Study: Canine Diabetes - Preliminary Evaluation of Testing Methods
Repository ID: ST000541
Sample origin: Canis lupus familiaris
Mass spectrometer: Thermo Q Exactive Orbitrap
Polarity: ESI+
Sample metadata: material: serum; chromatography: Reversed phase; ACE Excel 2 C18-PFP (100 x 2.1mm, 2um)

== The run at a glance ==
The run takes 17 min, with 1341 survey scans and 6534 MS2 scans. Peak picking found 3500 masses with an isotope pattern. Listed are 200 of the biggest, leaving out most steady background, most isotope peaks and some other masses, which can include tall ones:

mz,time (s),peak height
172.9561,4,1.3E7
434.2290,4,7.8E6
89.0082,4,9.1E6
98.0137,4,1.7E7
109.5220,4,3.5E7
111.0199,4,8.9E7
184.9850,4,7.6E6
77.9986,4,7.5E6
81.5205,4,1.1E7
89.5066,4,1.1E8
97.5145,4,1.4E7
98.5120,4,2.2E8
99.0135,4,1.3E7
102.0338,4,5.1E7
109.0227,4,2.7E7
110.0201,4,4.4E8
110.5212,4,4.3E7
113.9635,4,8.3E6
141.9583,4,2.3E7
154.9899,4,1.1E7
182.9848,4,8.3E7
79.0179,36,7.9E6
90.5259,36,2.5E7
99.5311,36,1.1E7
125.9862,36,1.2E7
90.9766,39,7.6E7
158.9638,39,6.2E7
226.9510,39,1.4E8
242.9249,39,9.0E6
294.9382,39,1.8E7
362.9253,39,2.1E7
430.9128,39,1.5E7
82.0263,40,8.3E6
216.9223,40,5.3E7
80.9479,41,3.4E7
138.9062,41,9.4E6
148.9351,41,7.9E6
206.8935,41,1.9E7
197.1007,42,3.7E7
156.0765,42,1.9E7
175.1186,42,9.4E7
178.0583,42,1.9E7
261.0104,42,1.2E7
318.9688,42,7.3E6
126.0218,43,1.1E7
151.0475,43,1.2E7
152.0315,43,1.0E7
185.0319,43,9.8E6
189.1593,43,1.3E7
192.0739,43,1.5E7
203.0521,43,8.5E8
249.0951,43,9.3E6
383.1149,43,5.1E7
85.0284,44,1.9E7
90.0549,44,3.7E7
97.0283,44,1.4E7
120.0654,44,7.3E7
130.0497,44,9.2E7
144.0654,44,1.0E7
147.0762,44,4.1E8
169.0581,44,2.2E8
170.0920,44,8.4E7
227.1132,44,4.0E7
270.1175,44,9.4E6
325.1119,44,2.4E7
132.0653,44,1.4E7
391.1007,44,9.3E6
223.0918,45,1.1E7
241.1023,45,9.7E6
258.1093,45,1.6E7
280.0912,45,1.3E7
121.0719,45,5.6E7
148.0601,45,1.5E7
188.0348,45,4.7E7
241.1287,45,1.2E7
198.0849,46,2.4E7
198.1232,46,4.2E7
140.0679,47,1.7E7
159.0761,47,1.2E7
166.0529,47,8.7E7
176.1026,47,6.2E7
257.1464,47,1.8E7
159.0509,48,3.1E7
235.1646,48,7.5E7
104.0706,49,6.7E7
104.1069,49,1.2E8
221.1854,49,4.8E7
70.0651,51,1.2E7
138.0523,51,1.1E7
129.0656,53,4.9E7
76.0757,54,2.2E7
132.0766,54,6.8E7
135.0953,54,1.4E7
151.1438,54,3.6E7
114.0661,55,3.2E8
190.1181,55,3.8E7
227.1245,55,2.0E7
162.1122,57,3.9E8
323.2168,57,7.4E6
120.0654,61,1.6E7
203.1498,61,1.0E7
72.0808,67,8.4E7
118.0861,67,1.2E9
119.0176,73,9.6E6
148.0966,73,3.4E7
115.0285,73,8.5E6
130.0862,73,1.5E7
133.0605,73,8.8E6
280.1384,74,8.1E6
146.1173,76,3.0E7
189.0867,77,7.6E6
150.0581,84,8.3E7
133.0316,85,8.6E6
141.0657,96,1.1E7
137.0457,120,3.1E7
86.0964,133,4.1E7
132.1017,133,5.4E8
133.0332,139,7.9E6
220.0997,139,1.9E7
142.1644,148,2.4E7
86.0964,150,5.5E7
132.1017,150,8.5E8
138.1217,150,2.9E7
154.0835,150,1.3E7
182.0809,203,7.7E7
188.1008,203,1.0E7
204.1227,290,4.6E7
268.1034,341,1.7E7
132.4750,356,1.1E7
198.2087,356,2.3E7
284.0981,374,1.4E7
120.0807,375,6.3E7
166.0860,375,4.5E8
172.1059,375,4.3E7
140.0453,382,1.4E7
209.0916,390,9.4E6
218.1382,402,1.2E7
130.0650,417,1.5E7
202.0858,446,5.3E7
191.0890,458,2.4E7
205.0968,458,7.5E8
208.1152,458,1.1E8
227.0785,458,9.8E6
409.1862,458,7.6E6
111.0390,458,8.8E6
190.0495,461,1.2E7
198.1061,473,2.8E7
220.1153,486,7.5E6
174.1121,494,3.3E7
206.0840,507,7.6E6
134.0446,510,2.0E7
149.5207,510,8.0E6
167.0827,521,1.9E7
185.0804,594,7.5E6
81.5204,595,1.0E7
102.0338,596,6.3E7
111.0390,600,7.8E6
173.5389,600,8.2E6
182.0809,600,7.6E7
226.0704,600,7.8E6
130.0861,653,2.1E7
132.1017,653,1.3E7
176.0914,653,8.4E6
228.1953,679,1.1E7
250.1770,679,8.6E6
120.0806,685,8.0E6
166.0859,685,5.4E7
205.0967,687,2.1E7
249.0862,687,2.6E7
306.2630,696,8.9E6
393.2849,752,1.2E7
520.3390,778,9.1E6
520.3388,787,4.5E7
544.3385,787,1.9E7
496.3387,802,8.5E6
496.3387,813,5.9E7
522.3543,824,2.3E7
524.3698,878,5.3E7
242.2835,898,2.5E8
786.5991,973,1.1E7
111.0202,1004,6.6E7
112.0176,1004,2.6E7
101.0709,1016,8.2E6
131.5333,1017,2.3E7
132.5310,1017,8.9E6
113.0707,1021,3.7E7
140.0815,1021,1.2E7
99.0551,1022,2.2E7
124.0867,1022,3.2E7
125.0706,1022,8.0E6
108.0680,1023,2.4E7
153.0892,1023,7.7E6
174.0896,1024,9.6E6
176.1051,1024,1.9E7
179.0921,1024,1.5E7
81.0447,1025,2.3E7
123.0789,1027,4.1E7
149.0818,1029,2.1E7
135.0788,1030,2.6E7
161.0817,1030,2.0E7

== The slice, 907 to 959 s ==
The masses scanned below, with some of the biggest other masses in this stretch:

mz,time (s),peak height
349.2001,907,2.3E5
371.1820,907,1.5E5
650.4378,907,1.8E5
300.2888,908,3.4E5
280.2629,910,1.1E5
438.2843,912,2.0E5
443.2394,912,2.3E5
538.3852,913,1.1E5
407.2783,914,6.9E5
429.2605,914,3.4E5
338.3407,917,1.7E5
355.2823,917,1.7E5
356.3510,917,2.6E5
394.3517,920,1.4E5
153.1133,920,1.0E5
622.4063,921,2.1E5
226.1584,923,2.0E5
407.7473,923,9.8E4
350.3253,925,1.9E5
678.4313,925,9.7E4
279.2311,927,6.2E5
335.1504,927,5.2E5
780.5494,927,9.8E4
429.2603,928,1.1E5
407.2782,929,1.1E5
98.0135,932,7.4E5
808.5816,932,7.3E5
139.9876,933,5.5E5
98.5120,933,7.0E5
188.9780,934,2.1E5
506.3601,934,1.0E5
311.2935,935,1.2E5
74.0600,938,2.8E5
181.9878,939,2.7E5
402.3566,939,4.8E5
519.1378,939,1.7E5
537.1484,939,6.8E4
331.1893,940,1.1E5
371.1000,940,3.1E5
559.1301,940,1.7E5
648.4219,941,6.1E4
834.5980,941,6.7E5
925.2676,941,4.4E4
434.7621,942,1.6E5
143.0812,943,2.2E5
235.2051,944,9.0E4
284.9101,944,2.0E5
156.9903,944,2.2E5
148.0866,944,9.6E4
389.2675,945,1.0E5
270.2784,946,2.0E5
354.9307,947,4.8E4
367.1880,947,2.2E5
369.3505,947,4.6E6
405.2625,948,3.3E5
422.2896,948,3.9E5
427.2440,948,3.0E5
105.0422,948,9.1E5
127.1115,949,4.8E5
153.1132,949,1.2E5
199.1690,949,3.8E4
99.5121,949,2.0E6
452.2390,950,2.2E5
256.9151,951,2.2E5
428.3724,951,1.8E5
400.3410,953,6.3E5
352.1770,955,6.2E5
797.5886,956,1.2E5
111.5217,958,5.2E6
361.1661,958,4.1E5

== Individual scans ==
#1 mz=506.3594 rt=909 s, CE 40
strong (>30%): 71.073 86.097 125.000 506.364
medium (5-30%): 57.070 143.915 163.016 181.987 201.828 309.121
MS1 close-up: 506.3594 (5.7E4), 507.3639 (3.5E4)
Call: Tentative formulas, best first: C26H53NO6P+, score 0.85. Top candidate: [M+H]+ of C26H52NO6P. Under C26H53NO6P+: fragment formulas: 163.016 C5H8O4P+, 125.000 C2H6O4P+, 86.097 C5H12N+, 57.070 C4H9+.

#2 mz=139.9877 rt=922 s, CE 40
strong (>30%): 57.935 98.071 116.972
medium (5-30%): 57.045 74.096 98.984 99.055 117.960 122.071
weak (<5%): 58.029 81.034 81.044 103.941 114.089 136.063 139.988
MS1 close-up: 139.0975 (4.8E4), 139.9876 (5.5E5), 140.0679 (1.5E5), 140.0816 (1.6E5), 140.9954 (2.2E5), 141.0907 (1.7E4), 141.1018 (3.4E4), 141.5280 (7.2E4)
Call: Likely inorganic or metal-containing ion. A better scan would help confirm this. Confidence 0.78.

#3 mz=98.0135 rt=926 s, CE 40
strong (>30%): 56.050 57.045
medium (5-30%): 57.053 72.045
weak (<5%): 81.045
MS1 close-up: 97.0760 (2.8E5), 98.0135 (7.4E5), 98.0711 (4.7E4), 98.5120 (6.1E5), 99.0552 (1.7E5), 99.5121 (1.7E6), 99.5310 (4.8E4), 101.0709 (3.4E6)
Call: Unknown. The spectrum may be mixed.

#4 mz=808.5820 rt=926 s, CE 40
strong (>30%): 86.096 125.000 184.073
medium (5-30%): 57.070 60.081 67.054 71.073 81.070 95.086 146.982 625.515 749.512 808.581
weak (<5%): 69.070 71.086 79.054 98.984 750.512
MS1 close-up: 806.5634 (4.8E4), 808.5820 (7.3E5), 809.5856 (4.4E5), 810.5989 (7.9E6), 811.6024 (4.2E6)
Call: Best ion formula, uncertain: C44H84NNaO8P+. Confidence 0.52. Class: Glycerophospholipids.
Peak formulas, by exact mass:
- 808.581: precursor
- 146.982: C2H5NaO4P+
- 95.086: C7H11+
- 86.096: C5H12N+
- 81.070: C6H9+
- 71.086: C5H11+
- 69.070: C5H9+
- 67.054: C5H7+
- 60.081: C3H10N+
- 57.070: C4H9+

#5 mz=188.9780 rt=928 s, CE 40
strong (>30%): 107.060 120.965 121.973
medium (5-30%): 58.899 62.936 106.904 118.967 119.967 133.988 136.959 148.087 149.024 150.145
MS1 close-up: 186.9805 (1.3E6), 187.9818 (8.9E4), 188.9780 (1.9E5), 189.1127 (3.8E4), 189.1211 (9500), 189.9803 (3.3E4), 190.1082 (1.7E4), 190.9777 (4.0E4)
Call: Likely inorganic or metal-containing ion. Confidence 0.80.

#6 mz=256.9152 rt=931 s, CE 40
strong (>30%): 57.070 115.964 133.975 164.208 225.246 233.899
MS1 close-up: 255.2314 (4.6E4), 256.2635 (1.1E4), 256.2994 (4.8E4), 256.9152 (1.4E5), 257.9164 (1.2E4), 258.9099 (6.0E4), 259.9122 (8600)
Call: Likely inorganic or metal-containing ion. A better scan would help confirm this. Confidence 0.78.

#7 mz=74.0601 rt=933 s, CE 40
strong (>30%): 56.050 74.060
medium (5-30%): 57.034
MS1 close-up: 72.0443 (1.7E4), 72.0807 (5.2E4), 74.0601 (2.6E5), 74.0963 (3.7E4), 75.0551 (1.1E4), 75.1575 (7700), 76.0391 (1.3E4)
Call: Tentatively Aminoacetone, CC(=O)CN (C3H7NO, [M+H]+). Confidence 0.52.
Structure candidates for C3H7NO [M+H]+, most likely first:
- Aminoacetone, CC(=O)CN, p=52%
- not listed, p=48%
Peak formulas, by exact mass:
- 74.060: precursor
- 57.034: C3H5O+ (loss of NH3)
- 56.050: C3H6N+ (loss of H2O)

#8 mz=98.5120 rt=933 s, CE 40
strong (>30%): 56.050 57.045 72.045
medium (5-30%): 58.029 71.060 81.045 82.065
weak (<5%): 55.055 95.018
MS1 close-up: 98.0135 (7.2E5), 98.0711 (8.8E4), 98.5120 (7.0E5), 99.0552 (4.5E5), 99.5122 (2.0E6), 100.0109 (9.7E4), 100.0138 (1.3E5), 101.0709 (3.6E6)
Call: Unassigned. The spectrum may be mixed.

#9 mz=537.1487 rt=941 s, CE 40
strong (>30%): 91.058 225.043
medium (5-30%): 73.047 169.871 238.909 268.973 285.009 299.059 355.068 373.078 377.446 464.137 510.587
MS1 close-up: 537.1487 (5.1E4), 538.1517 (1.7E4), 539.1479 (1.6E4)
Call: Likely siloxane background ion. Confidence 0.95.

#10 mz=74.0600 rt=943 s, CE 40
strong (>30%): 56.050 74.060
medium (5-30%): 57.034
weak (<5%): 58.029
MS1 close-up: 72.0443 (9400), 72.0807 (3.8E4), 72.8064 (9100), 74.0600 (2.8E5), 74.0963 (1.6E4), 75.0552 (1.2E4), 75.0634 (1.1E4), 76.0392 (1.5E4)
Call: Likely formula C3H7NO ([M+H]+, ion C3H8NO+). Confidence 0.95.
Structure candidates for C3H7NO [M+H]+, most likely first:
- Aminoacetone, CC(=O)CN, p=27%
- Acetone oxime, CC(C)=NO, p=6%
- N-Methylacetamide, CNC(C)=O, p=3%
- 3-Aminopropanal, NCCC=O, p=3%
- not listed, p=61%
Peak formulas, by exact mass:
- 74.060: precursor
- 57.034: C3H5O+ (loss of NH3)
- 56.050: C3H6N+ (loss of H2O)

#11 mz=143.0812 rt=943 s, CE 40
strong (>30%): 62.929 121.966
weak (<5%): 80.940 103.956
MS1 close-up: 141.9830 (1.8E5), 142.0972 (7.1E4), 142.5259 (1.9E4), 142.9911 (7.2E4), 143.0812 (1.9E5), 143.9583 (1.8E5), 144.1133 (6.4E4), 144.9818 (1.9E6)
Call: Best ion formula, uncertain: C6H11N2O2+. Some main peaks are unassigned, so the spectrum may be mixed.

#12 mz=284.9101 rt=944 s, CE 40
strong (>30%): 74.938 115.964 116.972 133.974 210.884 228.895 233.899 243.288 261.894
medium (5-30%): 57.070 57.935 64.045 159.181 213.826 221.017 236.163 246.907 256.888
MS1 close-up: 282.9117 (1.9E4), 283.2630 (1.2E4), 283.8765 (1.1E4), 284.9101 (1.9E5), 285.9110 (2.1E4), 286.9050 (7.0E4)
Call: Likely inorganic or metal-containing ion. Confidence 0.80.

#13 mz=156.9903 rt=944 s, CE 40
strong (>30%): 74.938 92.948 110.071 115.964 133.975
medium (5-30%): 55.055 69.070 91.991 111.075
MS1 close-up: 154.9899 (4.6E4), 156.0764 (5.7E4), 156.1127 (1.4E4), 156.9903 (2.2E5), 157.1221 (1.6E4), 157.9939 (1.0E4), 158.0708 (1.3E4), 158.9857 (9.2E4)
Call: Likely inorganic or metal-containing ion. Confidence 0.80.

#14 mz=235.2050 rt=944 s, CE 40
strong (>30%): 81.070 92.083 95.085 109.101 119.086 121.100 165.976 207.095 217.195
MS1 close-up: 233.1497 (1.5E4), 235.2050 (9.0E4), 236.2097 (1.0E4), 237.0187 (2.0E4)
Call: Best ion formula, uncertain: C16H27O+. Confidence 0.79.
Peak formulas, by exact mass:
- 217.195: C16H25+ (loss of H2O)
- 121.100: C9H13+ (loss of C7H14O)
- 119.086: C9H11+ (loss of C7H16O)
- 109.101: C8H13+ (loss of C8H14O)
- 95.085: C7H11+ (loss of C9H16O)
- 81.070: C6H9+ (loss of C10H18O)

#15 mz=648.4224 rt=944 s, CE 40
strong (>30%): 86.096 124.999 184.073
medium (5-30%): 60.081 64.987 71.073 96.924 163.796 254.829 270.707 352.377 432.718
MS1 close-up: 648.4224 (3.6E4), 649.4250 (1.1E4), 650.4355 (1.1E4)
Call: Best ion formula, uncertain: C33H63NO9P+.
Peak formulas, by exact mass:
- 184.073: C5H15NO4P+
- 124.999: C2H6O4P+
- 86.096: C5H12N+
- 60.081: C3H10N+

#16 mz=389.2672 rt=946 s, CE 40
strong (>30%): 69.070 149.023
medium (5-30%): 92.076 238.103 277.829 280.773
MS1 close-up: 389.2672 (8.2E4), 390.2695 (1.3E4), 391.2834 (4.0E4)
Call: Best ion formula, uncertain: C24H37O4+. A better scan would help confirm this. Confidence 0.80.
Structure candidates for C24H36O4 [M+H]+, most likely first:
- 2-[(E)-hexadec-4-enoxy]carbonylbenzoic acid, CCCCCCCCCCCC=CCCCOC(=O)c1ccccc1C(=O)O, p=19%
- 2-[(E)-hexadec-12-enoxy]carbonylbenzoic acid, CCCC=CCCCCCCCCCCCOC(=O)c1ccccc1C(=O)O, p=6%
- 2-[(E)-hexadec-14-enoxy]carbonylbenzoic acid, CC=CCCCCCCCCCCCCCOC(=O)c1ccccc1C(=O)O, p=5%
- 2-[(E)-hexadec-10-enoxy]carbonylbenzoic acid, CCCCCC=CCCCCCCCCCOC(=O)c1ccccc1C(=O)O, p=5%
- 2-[(E)-hexadec-6-enoxy]carbonylbenzoic acid, CCCCCCCCCC=CCCCCCOC(=O)c1ccccc1C(=O)O, p=4%
- not listed, p=61%
Peak formulas, by exact mass:
- 149.023: C8H5O3+
- 69.070: C5H9+

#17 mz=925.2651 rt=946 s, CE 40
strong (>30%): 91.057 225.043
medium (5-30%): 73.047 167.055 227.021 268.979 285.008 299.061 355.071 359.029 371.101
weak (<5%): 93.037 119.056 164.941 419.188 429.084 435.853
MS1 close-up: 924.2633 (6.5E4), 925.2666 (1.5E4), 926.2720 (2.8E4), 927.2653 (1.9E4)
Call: Likely siloxane background ion. Confidence 0.95.

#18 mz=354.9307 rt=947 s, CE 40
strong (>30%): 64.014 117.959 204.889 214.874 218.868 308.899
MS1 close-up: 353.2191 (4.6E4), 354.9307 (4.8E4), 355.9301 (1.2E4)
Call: Likely inorganic or metal-containing ion. Confidence 0.80.

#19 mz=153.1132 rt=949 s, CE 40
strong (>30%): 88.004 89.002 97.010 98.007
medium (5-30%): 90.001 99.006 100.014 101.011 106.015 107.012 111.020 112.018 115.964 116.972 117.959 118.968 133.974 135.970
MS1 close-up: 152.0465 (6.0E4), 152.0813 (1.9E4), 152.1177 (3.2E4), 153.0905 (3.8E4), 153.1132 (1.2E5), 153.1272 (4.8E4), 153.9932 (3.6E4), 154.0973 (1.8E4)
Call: Best ion formula, uncertain: C7H13N4+. Another ion of the same compound would help confirm this. Some main peaks are unassigned, so the spectrum may be mixed.

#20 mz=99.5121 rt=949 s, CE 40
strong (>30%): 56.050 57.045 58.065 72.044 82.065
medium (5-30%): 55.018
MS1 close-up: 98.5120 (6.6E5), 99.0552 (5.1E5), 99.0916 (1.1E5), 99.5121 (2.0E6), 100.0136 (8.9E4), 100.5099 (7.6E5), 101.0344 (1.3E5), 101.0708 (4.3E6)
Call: Unassigned.

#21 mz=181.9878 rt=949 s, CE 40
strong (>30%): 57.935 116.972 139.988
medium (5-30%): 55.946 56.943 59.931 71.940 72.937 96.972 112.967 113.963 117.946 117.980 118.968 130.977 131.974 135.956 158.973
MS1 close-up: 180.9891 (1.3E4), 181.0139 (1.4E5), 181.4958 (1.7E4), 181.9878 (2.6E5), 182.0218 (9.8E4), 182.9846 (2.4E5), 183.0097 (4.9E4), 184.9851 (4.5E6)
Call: Likely inorganic or metal-containing ion. Confidence 0.80.

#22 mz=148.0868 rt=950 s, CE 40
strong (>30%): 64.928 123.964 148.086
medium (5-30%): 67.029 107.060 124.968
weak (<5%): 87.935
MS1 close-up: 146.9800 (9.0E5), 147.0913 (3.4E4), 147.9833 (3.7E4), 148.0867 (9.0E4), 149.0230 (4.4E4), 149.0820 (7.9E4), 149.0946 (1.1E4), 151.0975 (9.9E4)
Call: Likely inorganic or metal-containing ion. A better scan would help confirm this. Confidence 0.78.

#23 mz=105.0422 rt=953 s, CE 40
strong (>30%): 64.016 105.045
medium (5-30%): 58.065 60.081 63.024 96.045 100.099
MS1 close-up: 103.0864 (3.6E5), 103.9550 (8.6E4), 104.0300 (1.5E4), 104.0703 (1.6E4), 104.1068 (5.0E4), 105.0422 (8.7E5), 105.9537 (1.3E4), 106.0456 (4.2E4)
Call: Unassigned.

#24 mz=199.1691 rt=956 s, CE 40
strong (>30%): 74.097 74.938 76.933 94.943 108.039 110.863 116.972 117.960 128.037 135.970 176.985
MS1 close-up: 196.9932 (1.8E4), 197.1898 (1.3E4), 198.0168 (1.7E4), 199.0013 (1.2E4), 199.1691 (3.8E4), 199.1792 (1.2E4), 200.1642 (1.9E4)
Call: The ion is C12H23O2+. A better scan would help confirm this. Some main peaks are unassigned, so the spectrum may be mixed.

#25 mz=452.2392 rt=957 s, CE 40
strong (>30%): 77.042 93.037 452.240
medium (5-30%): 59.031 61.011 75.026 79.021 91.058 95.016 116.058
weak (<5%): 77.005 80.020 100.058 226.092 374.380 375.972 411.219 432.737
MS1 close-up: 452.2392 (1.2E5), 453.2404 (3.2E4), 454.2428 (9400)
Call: Tentative formulas, best first: C23H38N3O2S2+, score 0.29.

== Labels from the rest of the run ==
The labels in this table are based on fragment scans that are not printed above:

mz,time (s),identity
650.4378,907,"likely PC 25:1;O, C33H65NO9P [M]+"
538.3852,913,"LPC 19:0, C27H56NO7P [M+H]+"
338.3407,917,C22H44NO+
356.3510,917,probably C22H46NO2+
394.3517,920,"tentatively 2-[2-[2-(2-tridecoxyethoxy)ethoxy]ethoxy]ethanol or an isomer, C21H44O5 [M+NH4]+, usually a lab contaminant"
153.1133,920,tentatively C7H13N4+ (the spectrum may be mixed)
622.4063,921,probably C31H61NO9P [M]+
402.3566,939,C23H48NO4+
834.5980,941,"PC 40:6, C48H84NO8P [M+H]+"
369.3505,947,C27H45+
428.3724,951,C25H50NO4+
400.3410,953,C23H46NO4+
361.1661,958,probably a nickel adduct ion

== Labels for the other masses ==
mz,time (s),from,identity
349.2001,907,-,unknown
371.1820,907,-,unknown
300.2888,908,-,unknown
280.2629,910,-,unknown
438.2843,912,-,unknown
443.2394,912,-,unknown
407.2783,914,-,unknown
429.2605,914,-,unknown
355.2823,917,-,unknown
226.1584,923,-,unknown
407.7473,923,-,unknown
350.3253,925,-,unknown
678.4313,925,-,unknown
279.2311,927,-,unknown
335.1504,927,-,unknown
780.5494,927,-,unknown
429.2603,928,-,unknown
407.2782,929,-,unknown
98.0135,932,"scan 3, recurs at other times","unknown (perhaps background, or a peak's tail)"
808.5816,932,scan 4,tentatively C44H84NNaO8P+
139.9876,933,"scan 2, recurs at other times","probably an inorganic or metal-containing ion (perhaps background, or a peak's tail)"
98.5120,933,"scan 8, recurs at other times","unknown (perhaps background, or a peak's tail)"
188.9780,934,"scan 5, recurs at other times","probably an inorganic or metal-containing ion (perhaps background, or a peak's tail)"
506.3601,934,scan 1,unknown
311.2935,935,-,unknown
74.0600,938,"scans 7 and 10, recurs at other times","tentatively Aminoacetone, C3H7NO [M+H]+ (perhaps background, or a peak's tail)"
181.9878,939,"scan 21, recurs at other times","probably an inorganic or metal-containing ion (perhaps background, or a peak's tail)"
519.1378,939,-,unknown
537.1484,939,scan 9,probably a siloxane background ion
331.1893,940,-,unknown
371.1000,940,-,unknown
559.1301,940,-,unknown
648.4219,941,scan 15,tentatively C33H63NO9P+
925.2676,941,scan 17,probably a siloxane background ion
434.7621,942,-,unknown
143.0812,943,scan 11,tentatively C6H11N2O2+ (the spectrum may be mixed)
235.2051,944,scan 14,tentatively C16H27O+
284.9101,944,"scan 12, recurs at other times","probably an inorganic or metal-containing ion (perhaps background, or a peak's tail)"
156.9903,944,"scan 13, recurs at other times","probably an inorganic or metal-containing ion (perhaps background, or a peak's tail)"
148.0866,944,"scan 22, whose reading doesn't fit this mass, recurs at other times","unknown (perhaps background, or a peak's tail)"
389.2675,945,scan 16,tentatively C24H37O4+
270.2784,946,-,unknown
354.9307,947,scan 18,probably an inorganic or metal-containing ion
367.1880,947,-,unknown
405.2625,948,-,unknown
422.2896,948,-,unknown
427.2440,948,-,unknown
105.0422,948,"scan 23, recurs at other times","unknown (perhaps background, or a peak's tail)"
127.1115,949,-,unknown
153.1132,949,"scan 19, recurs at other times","tentatively C7H13N4+ (the spectrum may be mixed) (perhaps background, or a peak's tail)"
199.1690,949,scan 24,probably C12H23O2+ (the spectrum may be mixed)
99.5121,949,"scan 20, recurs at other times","unknown (perhaps background, or a peak's tail)"
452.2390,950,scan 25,unknown
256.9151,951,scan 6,probably an inorganic or metal-containing ion
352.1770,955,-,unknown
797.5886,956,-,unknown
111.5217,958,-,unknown